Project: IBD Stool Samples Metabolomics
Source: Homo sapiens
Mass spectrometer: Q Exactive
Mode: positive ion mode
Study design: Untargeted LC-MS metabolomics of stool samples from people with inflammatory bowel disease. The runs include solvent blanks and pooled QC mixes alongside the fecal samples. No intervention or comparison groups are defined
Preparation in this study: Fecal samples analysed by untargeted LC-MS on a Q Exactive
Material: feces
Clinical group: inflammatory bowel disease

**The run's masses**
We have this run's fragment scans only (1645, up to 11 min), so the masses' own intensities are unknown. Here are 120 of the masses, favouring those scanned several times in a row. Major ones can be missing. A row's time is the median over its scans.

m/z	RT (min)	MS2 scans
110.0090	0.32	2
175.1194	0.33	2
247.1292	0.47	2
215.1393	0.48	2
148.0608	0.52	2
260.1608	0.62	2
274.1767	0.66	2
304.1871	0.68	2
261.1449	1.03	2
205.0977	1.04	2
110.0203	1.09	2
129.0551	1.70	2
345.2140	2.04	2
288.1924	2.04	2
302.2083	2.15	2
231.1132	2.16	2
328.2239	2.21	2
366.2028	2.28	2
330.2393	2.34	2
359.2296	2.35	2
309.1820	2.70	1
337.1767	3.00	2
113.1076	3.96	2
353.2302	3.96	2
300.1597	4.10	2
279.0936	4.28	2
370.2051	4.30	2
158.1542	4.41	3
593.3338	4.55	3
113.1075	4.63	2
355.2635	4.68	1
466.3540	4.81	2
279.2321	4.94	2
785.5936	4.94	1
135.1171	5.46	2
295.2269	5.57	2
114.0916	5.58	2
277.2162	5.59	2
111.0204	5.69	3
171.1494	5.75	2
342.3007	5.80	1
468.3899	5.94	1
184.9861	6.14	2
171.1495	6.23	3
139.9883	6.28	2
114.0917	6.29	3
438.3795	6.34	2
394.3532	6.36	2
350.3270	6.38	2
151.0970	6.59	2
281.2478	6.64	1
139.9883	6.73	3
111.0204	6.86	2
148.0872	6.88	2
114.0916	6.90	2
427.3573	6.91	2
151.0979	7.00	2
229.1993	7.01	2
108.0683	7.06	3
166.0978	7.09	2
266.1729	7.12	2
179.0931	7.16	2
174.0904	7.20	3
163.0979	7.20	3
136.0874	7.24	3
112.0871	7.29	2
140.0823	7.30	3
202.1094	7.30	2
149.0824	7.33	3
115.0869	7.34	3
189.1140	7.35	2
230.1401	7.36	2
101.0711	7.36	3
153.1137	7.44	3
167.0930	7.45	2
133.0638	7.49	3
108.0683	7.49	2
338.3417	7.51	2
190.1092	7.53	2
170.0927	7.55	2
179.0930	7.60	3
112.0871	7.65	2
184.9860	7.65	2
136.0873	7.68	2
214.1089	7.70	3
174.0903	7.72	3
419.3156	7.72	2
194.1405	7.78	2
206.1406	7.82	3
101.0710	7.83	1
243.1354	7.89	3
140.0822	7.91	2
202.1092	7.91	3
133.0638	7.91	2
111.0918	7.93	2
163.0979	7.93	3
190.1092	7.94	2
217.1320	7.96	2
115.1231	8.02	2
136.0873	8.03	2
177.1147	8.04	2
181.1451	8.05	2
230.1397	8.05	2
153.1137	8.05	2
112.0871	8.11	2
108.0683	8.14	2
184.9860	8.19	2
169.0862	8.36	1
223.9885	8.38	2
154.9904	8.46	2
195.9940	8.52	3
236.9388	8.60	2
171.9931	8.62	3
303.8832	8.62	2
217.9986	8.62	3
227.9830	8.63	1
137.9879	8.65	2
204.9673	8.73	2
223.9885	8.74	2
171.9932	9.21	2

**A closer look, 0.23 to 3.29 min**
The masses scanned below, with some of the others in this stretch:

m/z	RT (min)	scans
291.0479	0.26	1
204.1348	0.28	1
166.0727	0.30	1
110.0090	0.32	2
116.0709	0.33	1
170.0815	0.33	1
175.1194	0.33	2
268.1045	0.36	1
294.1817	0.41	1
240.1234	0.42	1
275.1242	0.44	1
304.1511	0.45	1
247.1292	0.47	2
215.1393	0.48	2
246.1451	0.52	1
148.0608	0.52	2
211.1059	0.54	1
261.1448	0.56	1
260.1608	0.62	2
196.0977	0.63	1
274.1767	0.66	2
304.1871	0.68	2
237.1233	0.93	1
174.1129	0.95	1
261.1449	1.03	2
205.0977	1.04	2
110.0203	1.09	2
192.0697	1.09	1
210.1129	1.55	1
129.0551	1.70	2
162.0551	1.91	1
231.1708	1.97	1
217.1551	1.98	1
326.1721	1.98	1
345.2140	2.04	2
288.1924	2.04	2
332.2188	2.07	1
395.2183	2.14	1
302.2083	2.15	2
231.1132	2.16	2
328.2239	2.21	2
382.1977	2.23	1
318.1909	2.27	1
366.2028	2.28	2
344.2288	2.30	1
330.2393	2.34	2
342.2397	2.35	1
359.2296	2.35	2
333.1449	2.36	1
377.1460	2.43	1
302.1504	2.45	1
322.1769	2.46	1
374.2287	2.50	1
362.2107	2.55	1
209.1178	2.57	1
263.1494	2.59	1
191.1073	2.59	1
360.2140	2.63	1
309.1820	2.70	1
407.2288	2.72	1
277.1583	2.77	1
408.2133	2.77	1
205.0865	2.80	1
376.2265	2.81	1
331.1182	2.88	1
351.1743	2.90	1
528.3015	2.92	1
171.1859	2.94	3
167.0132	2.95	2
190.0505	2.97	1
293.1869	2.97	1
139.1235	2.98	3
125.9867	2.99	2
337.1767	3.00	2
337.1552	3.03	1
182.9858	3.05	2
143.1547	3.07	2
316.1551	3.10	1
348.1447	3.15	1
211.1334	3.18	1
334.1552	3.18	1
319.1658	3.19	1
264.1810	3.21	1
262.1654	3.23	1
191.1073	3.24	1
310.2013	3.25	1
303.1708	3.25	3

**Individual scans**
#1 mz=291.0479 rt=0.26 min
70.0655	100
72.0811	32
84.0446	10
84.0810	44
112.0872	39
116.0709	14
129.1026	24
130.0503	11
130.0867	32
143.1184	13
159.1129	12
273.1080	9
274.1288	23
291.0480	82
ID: Fragments with one fitting formula: 130.0867 C6H12NO2+, 130.0503 C5H8NO3+, 116.0709 C5H10NO2+, 112.0872 C5H10N3+, 84.0810 C5H10N+, 84.0446 C4H6NO+, 72.0811 C4H10N+, 70.0655 C4H8N+. Commonly read as 84.0810 (lysine or pipecolate immonium), 70.0655 (proline immonium), though other structures fit.

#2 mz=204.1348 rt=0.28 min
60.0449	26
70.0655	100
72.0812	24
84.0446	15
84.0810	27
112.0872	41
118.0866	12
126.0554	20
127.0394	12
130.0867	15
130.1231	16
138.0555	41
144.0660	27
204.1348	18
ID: C8H18N3O3+; most likely C8H17N3O3 as [M+H]+. No structure assigned.
Assigned peaks: 204.1348 = precursor; 144.0660 = C6H10NO3+ loss of C2H8N2; 130.1231 = C7H16NO+ loss of CH2N2O2; 130.0867 = C6H12NO2+ loss of C2H6N2O; 126.0554 = C6H8NO2+; 118.0866 = C5H12NO2+ loss of C3H6N2O; 112.0872 = C5H10N3+ loss of C3H8O3; 84.0810 = C5H10N+ loss of C3H8N2O3; 84.0446 = C4H6NO+ loss of C4H12N2O2; 72.0812 = C4H10N+ loss of C4H8N2O3; 70.0655 = C4H8N+ loss of C4H10N2O3; 60.0449 = C2H6NO+ loss of C6H12N2O2

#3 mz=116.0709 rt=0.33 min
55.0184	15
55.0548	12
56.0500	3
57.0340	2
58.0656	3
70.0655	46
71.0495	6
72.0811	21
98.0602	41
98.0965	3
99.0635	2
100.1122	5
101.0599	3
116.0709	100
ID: Composition C5H10NO2+; not identified further. May be an in-source fragment.
Assigned peaks: 116.0709 = precursor; 98.0602 = C5H8NO+ loss of H2O; 72.0811 = C4H10N+ loss of CO2; 71.0495 = C4H7O+ loss of CH3NO; 70.0655 = C4H8N+ loss of CH2O2; 58.0656 = C3H8N+ loss of C2H2O2; 57.0340 = C3H5O+ loss of C2H5NO; 56.0500 = C3H6N+ loss of C2H4O2; 55.0548 = C4H7+ loss of CH3NO2; 55.0184 = C3H3O+ loss of C2H7NO

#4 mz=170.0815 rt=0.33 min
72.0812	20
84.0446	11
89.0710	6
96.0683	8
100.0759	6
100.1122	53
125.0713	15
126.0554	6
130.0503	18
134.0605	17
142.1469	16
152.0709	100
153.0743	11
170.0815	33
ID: Composition C8H12NO3+; not identified further.
Assigned peaks: 170.0815 = precursor; 152.0709 = C8H10NO2+ loss of H2O; 134.0605 = C8H8NO+ loss of 2 H2O; 130.0503 = C5H8NO3+ loss of C3H4; 126.0554 = C6H8NO2+ loss of C2H4O; 100.0759 = C5H10NO+ loss of C3H2O2; 84.0446 = C4H6NO+ loss of C4H6O2; 72.0812 = C4H10N+ loss of C4H2O3

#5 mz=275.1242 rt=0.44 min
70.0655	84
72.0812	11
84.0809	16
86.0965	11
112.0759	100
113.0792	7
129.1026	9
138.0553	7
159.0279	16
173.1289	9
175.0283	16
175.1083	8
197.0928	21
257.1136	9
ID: C11H19N2O6+; most likely C11H18N2O6 as [M+H]+. No structure assigned. Likely class: Carboxylic acids and derivatives.
Assigned peaks: 257.1136 = C11H17N2O5+ loss of H2O; 197.0928 = C9H13N2O3+ loss of C2H6O3; 175.1083 = C7H15N2O3+ loss of C4H4O3; 173.1289 = C8H17N2O2+ loss of C3H2O4; 138.0553 = C7H8NO2+ loss of C4H11NO4; 129.1026 = C6H13N2O+ loss of C5H6O5; 112.0759 = C6H10NO+ loss of C5H9NO5; 86.0965 = C5H12N+ loss of C6H7NO6; 84.0809 = C5H10N+ loss of C6H9NO6; 72.0812 = C4H10N+; 70.0655 = C4H8N+
Possible structures for C11H18N2O6 [M+H]+ (probability): 0.11 CC(=O)NCCCC(NC(=O)CCC(=O)O)C(=O)O (in silico); 0.06 CC(=O)NC(CCCNC(=O)CCC(=O)O)C(=O)O (in silico); 0.83 none of these

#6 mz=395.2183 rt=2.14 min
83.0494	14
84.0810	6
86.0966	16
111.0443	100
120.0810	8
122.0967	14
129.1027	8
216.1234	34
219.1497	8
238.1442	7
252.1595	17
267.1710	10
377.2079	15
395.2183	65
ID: C20H31N2O6+; most likely C20H30N2O6 as [M+H]+. No structure assigned.
Assigned peaks: 395.2183 = precursor; 377.2079 = C20H29N2O5+ loss of H2O; 267.1710 = C14H23N2O3+ loss of C6H8O3; 252.1595 = C14H22NO3+ loss of C6H9NO3; 238.1442 = C13H20NO3+ loss of C7H11NO3; 219.1497 = C13H19N2O+ loss of C7H12O5; 216.1234 = C10H18NO4+ loss of C10H13NO2; 129.1027 = C6H13N2O+; 122.0967 = C8H12N+; 120.0810 = C8H10N+; 111.0443 = C6H7O2+; 86.0966 = C5H12N+; 84.0810 = C5H10N+; 83.0494 = C5H7O+

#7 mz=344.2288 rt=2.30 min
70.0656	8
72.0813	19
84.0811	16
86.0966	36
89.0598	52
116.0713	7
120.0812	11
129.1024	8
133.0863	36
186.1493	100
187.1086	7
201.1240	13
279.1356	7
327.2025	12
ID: Ion formula probably C14H34NO8+. A better scan would help confirm this.
Assigned peaks: 327.2025 = C14H31O8+ loss of NH3; 186.1493 = C10H20NO2+; 133.0863 = C6H13O3+; 89.0598 = C4H9O2+

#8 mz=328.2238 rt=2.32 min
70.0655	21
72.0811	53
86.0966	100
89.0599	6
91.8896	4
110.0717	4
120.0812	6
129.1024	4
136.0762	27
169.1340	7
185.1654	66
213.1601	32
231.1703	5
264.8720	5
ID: C16H30N3O4+; most likely C16H29N3O4 as [M+H]+. No structure assigned.
Assigned peaks: 231.1703 = C11H23N2O3+ loss of C5H7NO; 213.1601 = C11H21N2O2+ loss of C5H9NO2; 185.1654 = C10H21N2O+ loss of C6H9NO3; 169.1340 = C9H17N2O+ loss of C7H13NO3; 136.0762 = C8H10NO+ loss of C8H20N2O3; 129.1024 = C6H13N2O+ loss of C10H17NO3; 120.0812 = C8H10N+; 110.0717 = C5H8N3+; 86.0966 = C5H12N+; 72.0811 = C4H10N+; 70.0655 = C4H8N+
Possible structures for C16H29N3O4 [M+H]+ (probability): 0.08 Ile-Val-Pro, CCC(C)C(N)C(=O)NC(C(=O)N1CCCC1C(=O)O)C(C)C; 0.05 Leu-Val-Pro, CC(C)CC(N)C(=O)NC(C(=O)N1CCCC1C(=O)O)C(C)C; 0.87 none of these

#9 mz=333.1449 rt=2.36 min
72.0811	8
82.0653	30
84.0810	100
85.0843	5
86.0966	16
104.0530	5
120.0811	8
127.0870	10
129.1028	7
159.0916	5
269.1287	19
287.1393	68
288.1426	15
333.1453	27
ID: Formula only (level 4): C17H20N2O5, [M+H]+.
Assigned peaks: 333.1453 = precursor; 287.1393 = C16H19N2O3+ loss of CH2O2; 269.1287 = C16H17N2O2+ loss of CH2O2 + H2O; 159.0916 = C10H11N2+ loss of C7H10O5; 129.1028 = C6H13N2O+; 127.0870 = C6H11N2O+; 120.0811 = C8H10N+; 86.0966 = C5H12N+; 84.0810 = C5H10N+; 82.0653 = C5H8N+; 72.0811 = C4H10N+

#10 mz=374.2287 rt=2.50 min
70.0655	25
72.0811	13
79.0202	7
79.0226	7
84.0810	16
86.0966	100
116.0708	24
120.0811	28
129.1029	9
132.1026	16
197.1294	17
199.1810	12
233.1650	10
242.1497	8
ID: C17H32N3O6+; most likely C17H31N3O6 as [M+H]+. No structure assigned.
Assigned peaks: 242.1497 = C11H20N3O3+ loss of C6H12O3; 233.1650 = C14H21N2O+; 199.1810 = C11H23N2O+ loss of C6H9NO5; 197.1294 = C10H17N2O2+ loss of C7H15NO4; 132.1026 = C6H14NO2+; 129.1029 = C6H13N2O+; 120.0811 = C8H10N+; 116.0708 = C5H10NO2+; 86.0966 = C5H12N+; 84.0810 = C5H10N+; 72.0811 = C4H10N+; 70.0655 = C4H8N+

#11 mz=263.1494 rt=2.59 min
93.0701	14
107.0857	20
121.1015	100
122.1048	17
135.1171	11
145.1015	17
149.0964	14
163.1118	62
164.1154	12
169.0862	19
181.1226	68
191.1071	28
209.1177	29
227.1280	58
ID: C12H23O6+; most likely C12H22O6 as [M+H]+. No structure assigned.
Assigned peaks: 227.1280 = C12H19O4+ loss of 2 H2O; 209.1177 = C12H17O3+ loss of 3 H2O; 191.1071 = C12H15O2+; 181.1226 = C11H17O2+; 169.0862 = C9H13O3+; 163.1118 = C11H15O+; 149.0964 = C10H13O+; 145.1015 = C11H13+; 135.1171 = C10H15+; 121.1015 = C9H13+; 107.0857 = C8H11+; 93.0701 = C7H9+

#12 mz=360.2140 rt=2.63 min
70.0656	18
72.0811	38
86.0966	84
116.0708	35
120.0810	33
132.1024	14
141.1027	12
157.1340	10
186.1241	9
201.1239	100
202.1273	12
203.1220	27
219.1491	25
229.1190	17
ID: C16H30N3O6+; most likely C16H29N3O6 as [M+H]+. No structure assigned.
Assigned peaks: 229.1190 = C10H17N2O4+ loss of C6H13NO2; 219.1491 = C13H19N2O+; 201.1239 = C9H17N2O3+ loss of C7H13NO3; 186.1241 = C8H16N3O2+ loss of C8H14O4; 157.1340 = C8H17N2O+; 141.1027 = C7H13N2O+; 132.1024 = C6H14NO2+; 120.0810 = C8H10N+; 116.0708 = C5H10NO2+; 86.0966 = C5H12N+; 72.0811 = C4H10N+; 70.0656 = C4H8N+

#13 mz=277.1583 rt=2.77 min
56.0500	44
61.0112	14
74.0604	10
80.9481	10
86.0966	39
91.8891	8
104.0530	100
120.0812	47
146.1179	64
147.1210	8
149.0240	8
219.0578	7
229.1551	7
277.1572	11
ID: C12H25N2O3S+; most likely C12H24N2O3S as [M+H]+. No structure assigned.
Assigned peaks: 277.1572 = precursor; 229.1551 = C11H21N2O3+ loss of CH4S; 146.1179 = C7H16NO2+ loss of C5H9NOS; 120.0812 = C8H10N+; 104.0530 = C4H10NS+ loss of C8H15NO3; 86.0966 = C5H12N+ loss of C7H13NO3S; 74.0604 = C3H8NO+; 61.0112 = C2H5S+; 56.0500 = C3H6N+
Possible structures for C12H24N2O3S [M+H]+ (probability): 0.18 COC(=O)C(CC(C)C)NC(=O)C(N)CCSC (in silico); 0.82 none of these

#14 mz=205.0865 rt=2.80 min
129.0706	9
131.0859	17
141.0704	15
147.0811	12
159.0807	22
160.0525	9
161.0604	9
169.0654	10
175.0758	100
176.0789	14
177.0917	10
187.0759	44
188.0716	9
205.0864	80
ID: Composition C12H13O3+; not identified further.
Assigned peaks: 205.0864 = precursor; 187.0759 = C12H11O2+ loss of H2O; 177.0917 = C11H13O2+ loss of CO; 175.0758 = C11H11O2+ loss of CH2O; 169.0654 = C12H9O+ loss of 2 H2O; 161.0604 = C10H9O2+ loss of C2H4O; 159.0807 = C11H11O+ loss of CH2O2; 147.0811 = C10H11O+ loss of C2H2O2; 141.0704 = C11H9+ loss of CH2O2 + H2O; 131.0859 = C10H11+ loss of C2H2O3; 129.0706 = C10H9+ loss of C2H4O3

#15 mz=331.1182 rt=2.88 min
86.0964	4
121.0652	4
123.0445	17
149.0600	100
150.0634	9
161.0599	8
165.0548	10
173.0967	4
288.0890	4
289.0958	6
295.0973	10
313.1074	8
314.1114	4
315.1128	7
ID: C18H19O6+; most likely C18H18O6 as [M+H]+. No structure assigned. Likely class: Furanoid lignans.
Assigned peaks: 313.1074 = C18H17O5+ loss of H2O; 295.0973 = C18H15O4+ loss of 2 H2O; 173.0967 = C12H13O+ loss of C6H6O5; 165.0548 = C9H9O3+ loss of C9H10O3; 161.0599 = C10H9O2+ loss of C8H10O4; 149.0600 = C9H9O2+ loss of C9H10O4; 123.0445 = C7H7O2+; 121.0652 = C8H9O+
Possible structures for C18H18O6 [M+H]+ (probability): 0.13 3,4-bis[(3,4-dihydroxyphenyl)methyl]oxolan-2-one, O=C1OCC(Cc2ccc(O)c(O)c2)C1Cc1ccc(O)c(O)c1; 0.06 O=C1OCC(Cc2cc(O)cc(O)c2)C1Cc1cc(O)cc(O)c1 (in silico); 0.81 none of these

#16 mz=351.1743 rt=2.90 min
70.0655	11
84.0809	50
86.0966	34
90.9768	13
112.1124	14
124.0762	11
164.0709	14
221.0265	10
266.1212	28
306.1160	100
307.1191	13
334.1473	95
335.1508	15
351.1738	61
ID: C18H27N2O3S+; most likely C18H26N2O3S as [M+H]+. No structure assigned.
Assigned peaks: 351.1738 = precursor; 334.1473 = C18H24NO3S+ loss of NH3; 306.1160 = C16H20NO3S+ loss of C2H7N; 266.1212 = C14H20NO2S+ loss of C4H7NO; 221.0265 = C11H9O3S+ loss of C7H18N2; 164.0709 = C9H10NO2+ loss of C9H17NOS; 124.0762 = C7H10NO+; 112.1124 = C7H14N+; 86.0966 = C5H12N+; 84.0809 = C5H10N+; 70.0655 = C4H8N+

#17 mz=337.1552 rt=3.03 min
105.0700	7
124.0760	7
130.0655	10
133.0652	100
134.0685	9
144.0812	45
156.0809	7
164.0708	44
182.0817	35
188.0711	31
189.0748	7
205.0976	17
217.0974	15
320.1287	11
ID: [M+H]+ of C20H20N2O3, probably O=C(O)C(Cc1c[nH]c2ccccc12)NCC=Cc1ccc(O)cc1.
Assigned peaks: 320.1287 = C20H18NO3+ loss of NH3; 217.0974 = C12H13N2O2+ (piece *CNC(Cc1c[nH]c2ccccc12)C(=O)O); 205.0976 = C11H13N2O2+ (piece *NC(Cc1c[nH]c2ccccc12)C(=O)O); 188.0711 = C11H10NO2+ (piece *C(Cc1c[nH]c2ccccc12)C(=O)O); 182.0817 = C9H12NO3+ loss of C11H9N; 164.0708 = C9H10NO2+ loss of C11H11NO; 156.0809 = C11H10N+ loss of C9H11NO3; 144.0812 = C10H10N+ loss of C10H11NO3; 133.0652 = C9H9O+ (piece *CC=Cc1ccc(O)cc1); 130.0655 = C9H8N+ indolylmethyl (quinolinium); 124.0760 = C7H10NO+; 105.0700 = C8H9+
Possible structures for C20H20N2O3 [M+H]+ (probability): 0.74 O=C(O)C(Cc1c[nH]c2ccccc12)NCC=Cc1ccc(O)cc1; 0.26 none of these

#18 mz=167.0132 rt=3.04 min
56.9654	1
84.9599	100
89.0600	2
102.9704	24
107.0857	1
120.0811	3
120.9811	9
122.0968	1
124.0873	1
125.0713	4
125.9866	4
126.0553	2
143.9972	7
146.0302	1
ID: Reads as inorganic or metal-containing ion.

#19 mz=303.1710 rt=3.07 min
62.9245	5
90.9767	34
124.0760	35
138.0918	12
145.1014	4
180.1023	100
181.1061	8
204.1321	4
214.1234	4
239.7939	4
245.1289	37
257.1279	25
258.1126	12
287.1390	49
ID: Composition C17H23N2O3+; not identified further. A better scan would help confirm this.
Assigned peaks: 287.1390 = C16H19N2O3+ loss of CH4; 258.1126 = C15H16NO3+ loss of C2H7N; 245.1289 = C14H17N2O2+ loss of C3H6O; 214.1234 = C14H16NO+ loss of C3H7NO2; 180.1023 = C10H14NO2+ loss of C7H9NO; 145.1014 = C11H13+ loss of C6H10N2O3; 138.0918 = C8H12NO+ loss of C9H11NO2; 124.0760 = C7H10NO+ loss of C10H13NO2

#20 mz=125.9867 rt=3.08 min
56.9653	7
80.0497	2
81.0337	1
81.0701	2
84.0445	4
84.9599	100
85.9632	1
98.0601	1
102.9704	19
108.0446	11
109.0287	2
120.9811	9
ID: Likely calcium adduct ion: CaC3H4NO2+.

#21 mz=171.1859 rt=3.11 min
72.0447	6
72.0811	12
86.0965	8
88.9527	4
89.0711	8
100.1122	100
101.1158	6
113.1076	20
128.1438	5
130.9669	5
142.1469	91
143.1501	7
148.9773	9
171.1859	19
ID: C10H23N2+; most likely C10H22N2 as [M+H]+. No structure assigned.
Assigned peaks: 171.1859 = precursor; 128.1438 = C8H18N+ loss of C2H5N; 113.1076 = C6H13N2+ loss of C4H10; 100.1122 = C6H14N+ loss of C4H9N; 86.0965 = C5H12N+ loss of C5H11N; 72.0811 = C4H10N+ loss of C6H13N
Possible structures for C10H22N2 [M+H]+ (probability): 0.17 N,N,N',N'-tetraethylethene-1,2-diamine, CCN(C=CN(CC)CC)CC; 0.83 none of these

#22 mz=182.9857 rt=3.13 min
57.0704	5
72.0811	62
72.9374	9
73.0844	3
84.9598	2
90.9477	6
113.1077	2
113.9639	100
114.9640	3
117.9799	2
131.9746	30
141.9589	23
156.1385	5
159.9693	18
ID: Likely iron adduct ion: FeC5H7N2O2+.

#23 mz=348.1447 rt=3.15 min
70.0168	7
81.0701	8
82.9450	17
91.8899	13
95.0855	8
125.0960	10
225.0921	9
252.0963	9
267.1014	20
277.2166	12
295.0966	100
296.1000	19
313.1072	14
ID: C18H22NO6+; most likely C18H18O6 as [M+NH4]+. No structure assigned.
Assigned peaks: 313.1072 = C18H17O5+ loss of H2O + NH3; 295.0966 = C18H15O4+ loss of 2 H2O + NH3; 267.1014 = C17H15O3+; 225.0921 = C15H13O2+ loss of C3H9NO4; 125.0960 = C8H13O+; 95.0855 = C7H11+; 81.0701 = C6H9+

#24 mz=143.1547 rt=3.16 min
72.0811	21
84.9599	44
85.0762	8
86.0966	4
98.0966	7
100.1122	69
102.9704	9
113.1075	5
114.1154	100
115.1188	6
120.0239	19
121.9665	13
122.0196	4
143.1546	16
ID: C8H19N2+; most likely C8H18N2 as [M+H]+. No structure assigned.
Assigned peaks: 143.1546 = precursor; 113.1075 = C6H13N2+ loss of C2H6; 100.1122 = C6H14N+ loss of C2H5N; 98.0966 = C6H12N+ loss of C2H7N; 86.0966 = C5H12N+ loss of C3H7N; 85.0762 = C4H9N2+ loss of C4H10; 72.0811 = C4H10N+ loss of C4H9N

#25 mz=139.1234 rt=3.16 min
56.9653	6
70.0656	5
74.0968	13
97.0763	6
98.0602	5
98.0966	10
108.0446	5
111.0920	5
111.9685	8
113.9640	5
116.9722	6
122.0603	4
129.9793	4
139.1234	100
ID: Ion formula probably C8H15N2+. A better scan would help confirm this.

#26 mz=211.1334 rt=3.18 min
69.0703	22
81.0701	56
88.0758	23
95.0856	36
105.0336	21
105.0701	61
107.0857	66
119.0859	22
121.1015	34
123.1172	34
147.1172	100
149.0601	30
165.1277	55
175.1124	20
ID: Composition C12H19O3+; not identified further.
Assigned peaks: 175.1124 = C12H15O+ loss of 2 H2O; 165.1277 = C11H17O+ loss of CH2O2; 149.0601 = C9H9O2+; 147.1172 = C11H15+ loss of CH2O2 + H2O; 123.1172 = C9H15+ loss of C3H4O3; 121.1015 = C9H13+ loss of C3H6O3; 119.0859 = C9H11+ loss of C3H8O3; 107.0857 = C8H11+ loss of C4H8O3; 105.0701 = C8H9+ loss of C4H10O3; 105.0336 = C7H5O+; 95.0856 = C7H11+ loss of C5H8O3; 81.0701 = C6H9+ loss of C6H10O3; 69.0703 = C5H9+ loss of C7H10O3

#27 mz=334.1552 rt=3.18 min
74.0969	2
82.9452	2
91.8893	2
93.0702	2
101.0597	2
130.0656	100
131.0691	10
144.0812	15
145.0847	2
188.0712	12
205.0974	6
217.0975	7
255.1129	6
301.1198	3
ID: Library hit: O=C(O)C(Cc1c[nH]c2ccccc12)NCc1c[nH]c2ccccc12; C20H19N3O2; [M+H]+.
Assigned peaks: 217.0975 = C12H13N2O2+ loss of C8H7N; 205.0974 = C11H13N2O2+ loss of C9H7N; 188.0712 = C11H10NO2+ (piece *C(Cc1c[nH]c2ccccc12)C(=O)O); 144.0812 = C10H10N+ loss of C10H10N2O2; 130.0656 = C9H8N+ indolylmethyl (quinolinium)

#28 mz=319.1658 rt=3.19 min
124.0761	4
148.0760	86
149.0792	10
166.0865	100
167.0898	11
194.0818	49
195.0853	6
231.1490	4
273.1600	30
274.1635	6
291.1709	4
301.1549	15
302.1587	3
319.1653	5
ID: C17H23N2O4+; most likely C17H22N2O4 as [M+H]+. No structure assigned.
Assigned peaks: 319.1653 = precursor; 301.1549 = C17H21N2O3+ loss of H2O; 273.1600 = C16H21N2O2+ loss of CH2O2; 231.1490 = C14H19N2O+ loss of C3H4O3; 194.0818 = C10H12NO3+ loss of C7H11NO; 166.0865 = C9H12NO2+ loss of C8H11NO2; 148.0760 = C9H10NO+ loss of C8H13NO3; 124.0761 = C7H10NO+ loss of C10H13NO3

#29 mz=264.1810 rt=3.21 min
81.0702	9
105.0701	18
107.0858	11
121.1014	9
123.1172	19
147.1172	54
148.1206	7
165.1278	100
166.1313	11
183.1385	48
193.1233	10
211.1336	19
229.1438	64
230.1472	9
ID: C12H26NO5+; most likely C12H22O5 as [M+NH4]+. No structure assigned.
Assigned peaks: 229.1438 = C12H21O4+ loss of H2O + NH3; 211.1336 = C12H19O3+ loss of 2 H2O + NH3; 193.1233 = C12H17O2+; 183.1385 = C11H19O2+; 165.1278 = C11H17O+; 147.1172 = C11H15+; 123.1172 = C9H15+; 121.1014 = C9H13+; 107.0858 = C8H11+; 105.0701 = C8H9+; 81.0702 = C6H9+

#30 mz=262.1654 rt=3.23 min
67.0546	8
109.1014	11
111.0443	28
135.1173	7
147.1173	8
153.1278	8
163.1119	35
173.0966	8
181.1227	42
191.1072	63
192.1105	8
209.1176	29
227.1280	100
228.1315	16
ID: C12H24NO5+; most likely C12H20O5 as [M+NH4]+. No structure assigned.
Assigned peaks: 227.1280 = C12H19O4+ loss of H2O + NH3; 209.1176 = C12H17O3+ loss of 2 H2O + NH3; 191.1072 = C12H15O2+; 181.1227 = C11H17O2+; 173.0966 = C12H13O+; 163.1119 = C11H15O+; 153.1278 = C10H17O+ loss of C2H7NO4; 147.1173 = C11H15+; 135.1173 = C10H15+; 111.0443 = C6H7O2+; 109.1014 = C8H13+ loss of C4H11NO5; 67.0546 = C5H7+ loss of C7H17NO5

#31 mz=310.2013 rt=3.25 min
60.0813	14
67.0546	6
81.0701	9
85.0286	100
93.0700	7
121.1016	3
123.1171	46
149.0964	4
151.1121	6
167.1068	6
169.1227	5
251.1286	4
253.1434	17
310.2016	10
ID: Level 3: CAR 10:3 | C17H27NO4 | [M+H]+.
Assigned peaks: 310.2016 = precursor; 253.1434 = C14H21O4+ loss of C3H7N; 251.1286 = C14H19O4+ loss of C3H9N; 169.1227 = C10H17O2+ loss of C7H11NO2; 167.1068 = C10H15O2+ loss of C7H13NO2; 151.1121 = C10H15O+ loss of C7H13NO3; 149.0964 = C10H13O+ loss of C7H15NO3; 123.1171 = C9H15+ loss of C8H13NO4; 93.0700 = C7H9+; 85.0286 = C4H5O2+; 81.0701 = C6H9+; 67.0546 = C5H7+; 60.0813 = C3H10N+

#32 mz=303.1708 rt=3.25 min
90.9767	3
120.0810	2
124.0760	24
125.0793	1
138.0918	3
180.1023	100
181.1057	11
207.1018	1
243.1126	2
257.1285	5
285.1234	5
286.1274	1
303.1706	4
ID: Ion formula probably C17H23N2O3+.
Assigned peaks: 303.1706 = precursor; 257.1285 = C15H17N2O2+ loss of C2H6O; 180.1023 = C10H14NO2+ loss of C7H9NO; 124.0760 = C7H10NO+ loss of C10H13NO2

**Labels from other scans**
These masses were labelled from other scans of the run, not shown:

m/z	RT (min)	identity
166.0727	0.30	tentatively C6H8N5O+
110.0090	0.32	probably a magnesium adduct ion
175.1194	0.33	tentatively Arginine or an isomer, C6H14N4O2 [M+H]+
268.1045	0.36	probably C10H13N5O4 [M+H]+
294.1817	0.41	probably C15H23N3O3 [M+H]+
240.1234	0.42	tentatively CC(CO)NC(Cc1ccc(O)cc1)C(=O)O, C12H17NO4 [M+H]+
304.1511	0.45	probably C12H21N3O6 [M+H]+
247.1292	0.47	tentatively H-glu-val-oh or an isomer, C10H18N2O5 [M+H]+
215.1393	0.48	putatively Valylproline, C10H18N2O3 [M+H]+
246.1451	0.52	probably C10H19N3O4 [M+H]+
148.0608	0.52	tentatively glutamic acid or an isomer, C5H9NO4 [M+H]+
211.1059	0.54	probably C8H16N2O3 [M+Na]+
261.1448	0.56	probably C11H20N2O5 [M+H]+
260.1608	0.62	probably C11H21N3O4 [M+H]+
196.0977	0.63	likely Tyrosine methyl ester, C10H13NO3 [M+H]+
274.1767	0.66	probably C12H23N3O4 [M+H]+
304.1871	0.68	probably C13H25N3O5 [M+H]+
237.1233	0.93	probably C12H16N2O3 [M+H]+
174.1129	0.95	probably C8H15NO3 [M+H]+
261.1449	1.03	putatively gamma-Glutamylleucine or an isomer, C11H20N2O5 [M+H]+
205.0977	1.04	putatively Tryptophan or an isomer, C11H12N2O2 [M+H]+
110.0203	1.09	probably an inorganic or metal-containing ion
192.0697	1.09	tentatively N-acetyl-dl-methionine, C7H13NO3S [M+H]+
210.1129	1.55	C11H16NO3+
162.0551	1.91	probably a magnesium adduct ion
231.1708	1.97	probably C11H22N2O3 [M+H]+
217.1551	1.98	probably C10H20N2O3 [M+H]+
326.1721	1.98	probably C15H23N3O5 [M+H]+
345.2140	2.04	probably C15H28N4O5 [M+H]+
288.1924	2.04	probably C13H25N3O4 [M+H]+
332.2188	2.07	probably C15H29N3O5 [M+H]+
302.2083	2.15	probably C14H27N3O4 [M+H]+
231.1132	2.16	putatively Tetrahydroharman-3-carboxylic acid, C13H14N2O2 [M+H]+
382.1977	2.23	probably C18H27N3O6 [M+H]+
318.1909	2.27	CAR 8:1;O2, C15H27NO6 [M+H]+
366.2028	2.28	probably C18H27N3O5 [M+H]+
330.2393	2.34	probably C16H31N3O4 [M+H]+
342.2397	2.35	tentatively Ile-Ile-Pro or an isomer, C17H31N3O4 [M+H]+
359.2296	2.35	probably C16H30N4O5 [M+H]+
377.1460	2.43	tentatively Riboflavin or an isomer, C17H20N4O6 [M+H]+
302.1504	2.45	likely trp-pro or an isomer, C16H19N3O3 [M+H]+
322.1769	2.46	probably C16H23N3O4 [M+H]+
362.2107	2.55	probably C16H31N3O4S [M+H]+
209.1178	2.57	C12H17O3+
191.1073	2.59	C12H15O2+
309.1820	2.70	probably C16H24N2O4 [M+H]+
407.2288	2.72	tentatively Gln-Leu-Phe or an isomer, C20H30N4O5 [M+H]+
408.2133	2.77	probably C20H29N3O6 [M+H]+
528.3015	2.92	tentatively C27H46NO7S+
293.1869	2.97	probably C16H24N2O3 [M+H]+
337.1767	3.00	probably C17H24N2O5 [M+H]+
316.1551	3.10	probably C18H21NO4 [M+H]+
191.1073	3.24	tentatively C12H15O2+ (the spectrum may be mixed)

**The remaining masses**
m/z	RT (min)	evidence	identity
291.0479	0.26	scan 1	unknown
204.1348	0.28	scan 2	probably C8H17N3O3 [M+H]+
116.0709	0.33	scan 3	C5H10NO2+
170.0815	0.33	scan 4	C8H12NO3+
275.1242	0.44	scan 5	probably C11H18N2O6 [M+H]+
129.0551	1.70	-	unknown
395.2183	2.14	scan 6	probably C20H30N2O6 [M+H]+
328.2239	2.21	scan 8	probably C16H29N3O4 [M+H]+
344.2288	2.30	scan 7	tentatively C14H34NO8+
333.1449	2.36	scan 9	probably C17H20N2O5 [M+H]+
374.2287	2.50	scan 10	probably C17H31N3O6 [M+H]+
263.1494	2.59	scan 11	probably C12H22O6 [M+H]+
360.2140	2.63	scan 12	probably C16H29N3O6 [M+H]+
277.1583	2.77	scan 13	probably C12H24N2O3S [M+H]+
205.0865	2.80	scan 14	C12H13O3+
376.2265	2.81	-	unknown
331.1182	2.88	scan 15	probably C18H18O6 [M+H]+
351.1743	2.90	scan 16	probably C18H26N2O3S [M+H]+
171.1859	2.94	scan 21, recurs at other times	probably C10H22N2 [M+H]+ (perhaps background, or a peak's tail)
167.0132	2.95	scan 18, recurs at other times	probably an inorganic or metal-containing ion (perhaps background, or a peak's tail)
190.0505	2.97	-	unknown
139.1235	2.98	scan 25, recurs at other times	tentatively C8H15N2+ (perhaps background, or a peak's tail)
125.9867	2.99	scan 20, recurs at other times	probably a calcium adduct ion (perhaps background, or a peak's tail)
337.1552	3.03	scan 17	likely O=C(O)C(Cc1c[nH]c2ccccc12)NCC=Cc1ccc(O)cc1, C20H20N2O3 [M+H]+
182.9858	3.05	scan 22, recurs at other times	probably an iron adduct ion (perhaps background, or a peak's tail)
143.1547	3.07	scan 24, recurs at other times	probably C8H18N2 [M+H]+ (perhaps background, or a peak's tail)
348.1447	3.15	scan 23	probably C18H18O6 [M+NH4]+
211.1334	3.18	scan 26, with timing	probably [M+H-2H2O]+ of the molecule that gives 264.1810 (C12H22O5)
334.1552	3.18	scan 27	putatively O=C(O)C(Cc1c[nH]c2ccccc12)NCc1c[nH]c2ccccc12, C20H19N3O2 [M+H]+
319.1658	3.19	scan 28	probably C17H22N2O4 [M+H]+
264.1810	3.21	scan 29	probably C12H22O5 [M+NH4]+
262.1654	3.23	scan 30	probably C12H20O5 [M+NH4]+
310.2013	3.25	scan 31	CAR 10:3, C17H27NO4 [M+H]+
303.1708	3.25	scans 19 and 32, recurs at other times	probably C17H23N2O3+ (perhaps background, or a peak's tail)

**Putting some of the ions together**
- At 3.21 min, 2 masses probably come from one molecule, C12H22O5: 264.1810 [M+NH4]+ and 211.1334 [M+H-2H2O]+.